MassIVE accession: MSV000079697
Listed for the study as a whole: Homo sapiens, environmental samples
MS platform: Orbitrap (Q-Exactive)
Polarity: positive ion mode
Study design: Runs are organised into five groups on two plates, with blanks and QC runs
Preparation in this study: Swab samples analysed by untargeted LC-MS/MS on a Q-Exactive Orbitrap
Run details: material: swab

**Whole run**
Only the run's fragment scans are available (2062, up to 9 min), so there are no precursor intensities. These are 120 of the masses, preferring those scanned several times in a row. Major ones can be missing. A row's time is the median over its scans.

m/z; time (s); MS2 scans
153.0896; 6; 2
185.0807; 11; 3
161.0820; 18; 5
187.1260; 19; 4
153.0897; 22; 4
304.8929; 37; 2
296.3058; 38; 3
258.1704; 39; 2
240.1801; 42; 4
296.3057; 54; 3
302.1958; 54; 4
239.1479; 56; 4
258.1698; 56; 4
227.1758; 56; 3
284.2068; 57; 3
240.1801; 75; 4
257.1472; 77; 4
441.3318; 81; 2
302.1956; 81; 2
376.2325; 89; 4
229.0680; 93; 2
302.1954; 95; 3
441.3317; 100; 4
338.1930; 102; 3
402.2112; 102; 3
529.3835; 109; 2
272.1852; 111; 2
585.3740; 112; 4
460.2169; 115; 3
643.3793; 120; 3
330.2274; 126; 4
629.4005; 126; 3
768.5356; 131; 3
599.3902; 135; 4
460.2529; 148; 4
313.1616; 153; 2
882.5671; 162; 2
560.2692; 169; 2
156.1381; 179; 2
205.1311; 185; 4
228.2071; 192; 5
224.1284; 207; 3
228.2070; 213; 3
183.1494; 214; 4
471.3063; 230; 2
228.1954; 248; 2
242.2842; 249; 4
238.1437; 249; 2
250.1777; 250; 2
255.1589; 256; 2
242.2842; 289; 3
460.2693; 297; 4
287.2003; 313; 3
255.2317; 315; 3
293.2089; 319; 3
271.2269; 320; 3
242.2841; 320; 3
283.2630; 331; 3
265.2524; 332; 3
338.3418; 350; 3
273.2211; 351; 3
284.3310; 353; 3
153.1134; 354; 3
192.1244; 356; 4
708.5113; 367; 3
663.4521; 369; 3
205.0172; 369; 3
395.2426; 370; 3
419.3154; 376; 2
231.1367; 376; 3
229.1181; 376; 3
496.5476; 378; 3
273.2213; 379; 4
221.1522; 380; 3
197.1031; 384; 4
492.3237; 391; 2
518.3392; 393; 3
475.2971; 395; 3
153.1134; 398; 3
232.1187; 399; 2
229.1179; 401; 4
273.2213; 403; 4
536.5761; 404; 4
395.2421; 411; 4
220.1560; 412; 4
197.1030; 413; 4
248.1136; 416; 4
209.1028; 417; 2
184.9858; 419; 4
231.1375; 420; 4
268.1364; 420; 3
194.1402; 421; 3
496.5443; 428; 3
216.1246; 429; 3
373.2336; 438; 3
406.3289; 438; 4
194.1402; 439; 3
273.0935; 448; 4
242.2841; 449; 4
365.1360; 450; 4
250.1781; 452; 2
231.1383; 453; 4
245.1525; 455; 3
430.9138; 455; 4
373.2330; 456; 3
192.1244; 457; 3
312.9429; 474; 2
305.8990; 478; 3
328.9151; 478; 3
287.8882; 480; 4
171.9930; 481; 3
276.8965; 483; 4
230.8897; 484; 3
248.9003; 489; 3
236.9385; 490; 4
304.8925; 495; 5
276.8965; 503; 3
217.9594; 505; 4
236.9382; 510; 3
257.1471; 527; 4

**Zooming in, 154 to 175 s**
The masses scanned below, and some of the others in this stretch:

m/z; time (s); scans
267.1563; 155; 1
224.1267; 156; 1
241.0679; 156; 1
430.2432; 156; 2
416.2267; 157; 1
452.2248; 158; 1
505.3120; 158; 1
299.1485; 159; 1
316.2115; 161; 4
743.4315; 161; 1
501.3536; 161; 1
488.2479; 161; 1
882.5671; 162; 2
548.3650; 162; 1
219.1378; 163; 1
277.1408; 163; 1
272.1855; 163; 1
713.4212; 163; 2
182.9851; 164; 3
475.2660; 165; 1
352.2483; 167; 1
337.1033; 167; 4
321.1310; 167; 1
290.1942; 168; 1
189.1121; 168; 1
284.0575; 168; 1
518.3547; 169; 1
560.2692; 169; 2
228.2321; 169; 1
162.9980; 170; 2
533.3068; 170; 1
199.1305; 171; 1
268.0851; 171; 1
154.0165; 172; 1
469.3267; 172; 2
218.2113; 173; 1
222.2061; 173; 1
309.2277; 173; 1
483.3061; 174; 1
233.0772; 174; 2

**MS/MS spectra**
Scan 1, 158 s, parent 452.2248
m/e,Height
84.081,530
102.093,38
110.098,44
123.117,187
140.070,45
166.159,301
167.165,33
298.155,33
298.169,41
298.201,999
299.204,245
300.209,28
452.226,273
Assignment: Tentatively COC(=O)CCC(=O)OCCN1C(C)(C)CC(OC(=O)CCC(=O)OC)CC1(C)C (C21H35NO8, [M+Na]+). (p = 0.52).
Peak formulas, by exact mass: 452.226 precursor; 166.159 C11H20N+; 140.070 C7H10NO2+; 123.117 C9H15+; 84.081 C5H10N+
Candidates for C21H35NO8 [M+Na]+, with the chance of each: 52% COC(=O)CCC(=O)OCCN1C(C)(C)CC(OC(=O)CCC(=O)OC)CC1(C)C; 48% other

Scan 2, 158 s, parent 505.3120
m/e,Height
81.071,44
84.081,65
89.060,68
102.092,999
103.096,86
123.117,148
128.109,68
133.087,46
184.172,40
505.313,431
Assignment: Small ions: 123.117 C9H15+, 102.092 C5H12NO+, 89.060 C4H9O2+, 84.081 C5H10N+. Ranked ion formulas (unconfirmed): C24H45N2O9+ 0.19. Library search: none.

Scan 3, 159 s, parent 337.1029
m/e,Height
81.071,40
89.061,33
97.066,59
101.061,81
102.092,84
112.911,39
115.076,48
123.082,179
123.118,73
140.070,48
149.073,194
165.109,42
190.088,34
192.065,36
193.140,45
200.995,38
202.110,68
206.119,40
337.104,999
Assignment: Ion formula probably C18H18NaO5+. Another ion of the same compound would help confirm this.

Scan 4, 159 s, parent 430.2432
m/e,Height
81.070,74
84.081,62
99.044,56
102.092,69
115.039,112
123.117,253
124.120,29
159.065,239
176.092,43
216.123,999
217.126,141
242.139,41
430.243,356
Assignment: Elutes with scan 1, and together they fit one molecule, C21H35NO8, as [M+Na]+ there and [M+H]+ here. Likely COC(=O)CCC(=O)OCCN1C(C)(C)CC(OC(=O)CCC(=O)OC)CC1(C)C (C21H35NO8, [M+H]+). (p = 0.78). Likely class: Carboxylic acids and derivatives.
Peak formulas, by exact mass: 430.243 precursor; 242.139 C12H20NO4+; 216.123 C10H18NO4+; 176.092 C7H14NO4+; 159.065 C7H11O4+ (*CCOC(=O)CCC(=O)OC); 123.117 C9H15+; 115.039 C5H7O3+ (*C(=O)CCC(=O)OC); 102.092 C5H12NO+; 99.044 C5H7O2+; 84.081 C5H10N+ tetrahydropyridinium (piperidine type); 81.070 C6H9+
Candidates for C21H35NO8 [M+H]+, with the chance of each: 78% COC(=O)CCC(=O)OCCN1C(C)(C)CC(OC(=O)CCC(=O)OC)CC1(C)C; 22% other

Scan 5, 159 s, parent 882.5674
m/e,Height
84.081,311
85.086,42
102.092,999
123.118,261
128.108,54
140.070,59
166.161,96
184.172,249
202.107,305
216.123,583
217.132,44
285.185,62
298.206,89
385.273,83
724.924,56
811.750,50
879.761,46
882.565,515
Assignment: Small ions: 128.108 C7H14NO+, 102.092 C5H12NO+, 84.081 C5H10N+. Possible markers: 84.081 (lysine or pipecolate immonium). Formula: undetermined. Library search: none.

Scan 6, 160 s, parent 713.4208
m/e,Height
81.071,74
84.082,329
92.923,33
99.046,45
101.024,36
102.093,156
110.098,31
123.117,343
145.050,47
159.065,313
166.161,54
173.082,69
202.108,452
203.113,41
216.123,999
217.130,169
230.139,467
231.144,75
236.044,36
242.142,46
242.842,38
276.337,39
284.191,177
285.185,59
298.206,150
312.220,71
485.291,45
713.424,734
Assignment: Ion formula probably C36H61N2O12+. (p = 0.67).
Peak formulas, by exact mass: 713.424 precursor; 298.206 C19H26N2O+•; 285.185 C19H25O2+; 230.139 C11H20NO4+; 216.123 C10H18NO4+; 202.108 C9H16NO4+; 173.082 C8H13O4+; 166.161 C11H20N+; 159.065 C7H11O4+; 145.050 C6H9O4+; 123.117 C9H15+; 81.071 C6H9+

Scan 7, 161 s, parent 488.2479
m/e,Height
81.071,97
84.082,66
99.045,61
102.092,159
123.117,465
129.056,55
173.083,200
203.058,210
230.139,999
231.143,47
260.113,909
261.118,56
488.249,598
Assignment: Small ions: 173.083 C9H9N4+, 123.117 C9H15+. Formula: undetermined. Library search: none.

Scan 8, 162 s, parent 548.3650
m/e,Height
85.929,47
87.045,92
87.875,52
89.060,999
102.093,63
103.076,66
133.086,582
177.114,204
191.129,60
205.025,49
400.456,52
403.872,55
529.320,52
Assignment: C24H54NO12+; most likely C24H50O12 as [M+NH4]+. No structure assigned. (p = 0.84). Likely class: Organooxygen compounds. This scan alone may not settle the call.
Peak formulas, by exact mass: 191.129 C9H19O4+; 133.086 C6H13O3+; 103.076 C5H11O2+; 89.060 C4H9O2+
Candidates for C24H50O12 [M+NH4]+, with the chance of each: 45% COCCOCCOCCOCCOCCOCCOCCOCCOCCOCCOCCOC; 55% other

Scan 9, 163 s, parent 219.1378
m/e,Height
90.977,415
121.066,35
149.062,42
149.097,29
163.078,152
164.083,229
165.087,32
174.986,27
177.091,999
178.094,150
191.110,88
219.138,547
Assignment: Ion formula probably C14H19O2+. Possibly formed in the source. (p = 0.71).
Peak formulas, by exact mass: 219.138 precursor; 177.091 C11H13O2+ loss of C3H6; 164.083 C10H12O2+•

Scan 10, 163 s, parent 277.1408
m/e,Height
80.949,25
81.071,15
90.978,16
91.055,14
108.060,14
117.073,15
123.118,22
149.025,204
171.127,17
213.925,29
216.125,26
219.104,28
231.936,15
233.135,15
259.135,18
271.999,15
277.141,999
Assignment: Ion formula probably C14H22NaO4+. Another ion of the same compound would help confirm this.

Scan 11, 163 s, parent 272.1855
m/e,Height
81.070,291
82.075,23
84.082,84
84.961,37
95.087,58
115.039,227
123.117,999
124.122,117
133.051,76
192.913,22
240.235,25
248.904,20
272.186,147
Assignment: The ion is C14H26NO4+. (p = 0.98). Likely class: Carboxylic acids and derivatives. This scan alone may not settle the call.
Peak formulas, by exact mass: 272.186 precursor; 123.117 C9H15+; 115.039 C5H7O3+; 81.070 C6H9+

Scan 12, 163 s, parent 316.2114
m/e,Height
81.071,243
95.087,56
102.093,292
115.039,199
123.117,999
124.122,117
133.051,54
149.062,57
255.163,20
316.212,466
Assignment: The ion is C16H30NO5+. This scan alone may not settle the call. (p = 0.96).
Peak formulas, by exact mass: 316.212 precursor; 123.117 C9H15+; 115.039 C5H7O3+; 81.071 C6H9+

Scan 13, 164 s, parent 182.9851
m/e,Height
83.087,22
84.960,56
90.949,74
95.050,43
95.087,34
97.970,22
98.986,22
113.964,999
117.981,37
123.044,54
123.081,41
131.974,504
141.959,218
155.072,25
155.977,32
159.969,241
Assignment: Reads as inorganic or metal-containing ion. (p = 0.80)

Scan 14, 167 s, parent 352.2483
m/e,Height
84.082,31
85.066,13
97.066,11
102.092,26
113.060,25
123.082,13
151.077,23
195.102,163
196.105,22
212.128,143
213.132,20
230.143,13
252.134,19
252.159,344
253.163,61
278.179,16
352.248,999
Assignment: Ion formula probably C20H34NO4+. (p = 0.68).
Peak formulas, by exact mass: 352.248 precursor; 252.159 C14H22NO3+; 212.128 C11H18NO3+; 195.102 C11H15O3+; 113.060 C6H9O2+; 102.092 C5H12NO+

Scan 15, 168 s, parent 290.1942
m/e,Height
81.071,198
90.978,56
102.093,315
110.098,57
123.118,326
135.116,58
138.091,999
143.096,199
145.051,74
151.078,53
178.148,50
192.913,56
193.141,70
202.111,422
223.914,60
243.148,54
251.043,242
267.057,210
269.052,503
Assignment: Ion formula probably C12H29NNaO5+. Another ion of the same compound would help confirm this. Much of the strong signal is not assigned to this ion.

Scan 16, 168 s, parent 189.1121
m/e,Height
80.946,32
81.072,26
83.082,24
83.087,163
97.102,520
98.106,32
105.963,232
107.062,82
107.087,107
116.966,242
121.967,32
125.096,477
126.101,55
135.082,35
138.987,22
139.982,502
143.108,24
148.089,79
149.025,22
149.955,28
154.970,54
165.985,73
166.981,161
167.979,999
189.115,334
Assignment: Ion formula probably C9H17O4+. Much of the strong signal is not assigned to this ion.

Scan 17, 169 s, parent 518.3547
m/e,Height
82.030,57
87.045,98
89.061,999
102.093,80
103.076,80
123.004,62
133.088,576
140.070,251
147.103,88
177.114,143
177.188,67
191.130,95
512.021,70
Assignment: Ion formula probably C23H52NO11+. This scan alone may not settle the call.

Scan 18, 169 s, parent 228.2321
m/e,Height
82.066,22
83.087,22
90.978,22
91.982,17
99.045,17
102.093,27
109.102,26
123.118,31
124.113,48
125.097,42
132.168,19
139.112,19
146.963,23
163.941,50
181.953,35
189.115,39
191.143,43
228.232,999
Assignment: Ion formula probably C14H30NO+. This scan alone may not settle the call.

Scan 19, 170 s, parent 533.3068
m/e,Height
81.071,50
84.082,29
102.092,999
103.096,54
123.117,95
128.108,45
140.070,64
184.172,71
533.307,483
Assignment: Small ions: 123.117 C9H15+, 102.092 C5H12NO+. Formula: undetermined. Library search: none.

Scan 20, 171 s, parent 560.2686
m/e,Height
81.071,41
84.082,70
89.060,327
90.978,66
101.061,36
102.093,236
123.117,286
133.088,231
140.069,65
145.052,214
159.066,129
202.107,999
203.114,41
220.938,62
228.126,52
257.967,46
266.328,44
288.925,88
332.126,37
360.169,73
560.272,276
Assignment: Small ions: 145.052 C7H5N4+, 123.117 C9H15+, 89.060 C4H9O2+. Possible markers: 89.060 (polyethylene glycol unit). Formula: undetermined. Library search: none.

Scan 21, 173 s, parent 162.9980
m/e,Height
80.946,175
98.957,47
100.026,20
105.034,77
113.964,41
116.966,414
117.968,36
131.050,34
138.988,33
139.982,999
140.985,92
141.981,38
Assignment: Reads as inorganic or metal-containing ion. (p = 0.80)

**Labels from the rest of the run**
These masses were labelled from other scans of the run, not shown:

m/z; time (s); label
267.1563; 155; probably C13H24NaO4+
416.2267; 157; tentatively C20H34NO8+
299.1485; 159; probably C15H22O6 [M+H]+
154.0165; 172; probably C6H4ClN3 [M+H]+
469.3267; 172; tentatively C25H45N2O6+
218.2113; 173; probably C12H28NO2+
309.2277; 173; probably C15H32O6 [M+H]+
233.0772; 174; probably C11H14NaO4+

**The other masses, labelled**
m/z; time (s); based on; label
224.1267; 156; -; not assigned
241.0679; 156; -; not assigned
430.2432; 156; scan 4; likely COC(=O)CCC(=O)OCCN1C(C)(C)CC(OC(=O)CCC(=O)OC)CC1(C)C, C21H35NO8 [M+H]+, usually a lab contaminant
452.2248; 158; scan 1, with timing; probably [M+Na]+ of the molecule that gives 430.2432 (C21H35NO8), usually a lab contaminant
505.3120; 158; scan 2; not assigned
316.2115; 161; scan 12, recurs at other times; probably C16H30NO5+ (perhaps background, or a peak's tail)
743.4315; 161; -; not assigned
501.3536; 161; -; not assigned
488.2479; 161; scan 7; not assigned
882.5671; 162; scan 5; not assigned
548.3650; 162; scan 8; probably C24H50O12 [M+NH4]+
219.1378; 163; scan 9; tentatively C14H19O2+
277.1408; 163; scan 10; tentatively C14H22NaO4+
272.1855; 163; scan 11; probably C14H26NO4+
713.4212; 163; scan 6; tentatively C36H61N2O12+
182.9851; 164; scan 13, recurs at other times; probably an inorganic or metal-containing ion (perhaps background, or a peak's tail)
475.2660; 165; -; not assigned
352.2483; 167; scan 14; tentatively C20H34NO4+
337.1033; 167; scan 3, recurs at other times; tentatively C18H18NaO5+ (perhaps background, or a peak's tail)
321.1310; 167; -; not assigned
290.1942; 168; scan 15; tentatively C12H29NNaO5+ (the spectrum may be mixed)
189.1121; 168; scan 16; tentatively C9H17O4+ (the spectrum may be mixed)
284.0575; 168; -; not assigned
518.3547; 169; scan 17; tentatively C23H52NO11+
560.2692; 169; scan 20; not assigned
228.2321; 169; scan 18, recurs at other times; tentatively C14H30NO+ (perhaps background, or a peak's tail)
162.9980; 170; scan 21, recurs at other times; probably an inorganic or metal-containing ion (perhaps background, or a peak's tail)
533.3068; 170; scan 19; not assigned
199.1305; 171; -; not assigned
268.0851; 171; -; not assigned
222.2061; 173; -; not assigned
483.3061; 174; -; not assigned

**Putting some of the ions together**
- At 156 s, 2 masses probably come from one molecule, likely COC(=O)CCC(=O)OCCN1C(C)(C)CC(OC(=O)CCC(=O)OC)CC1(C)C (C21H35NO8), usually a lab contaminant: 430.2432 [M+H]+ and 452.2248 [M+Na]+.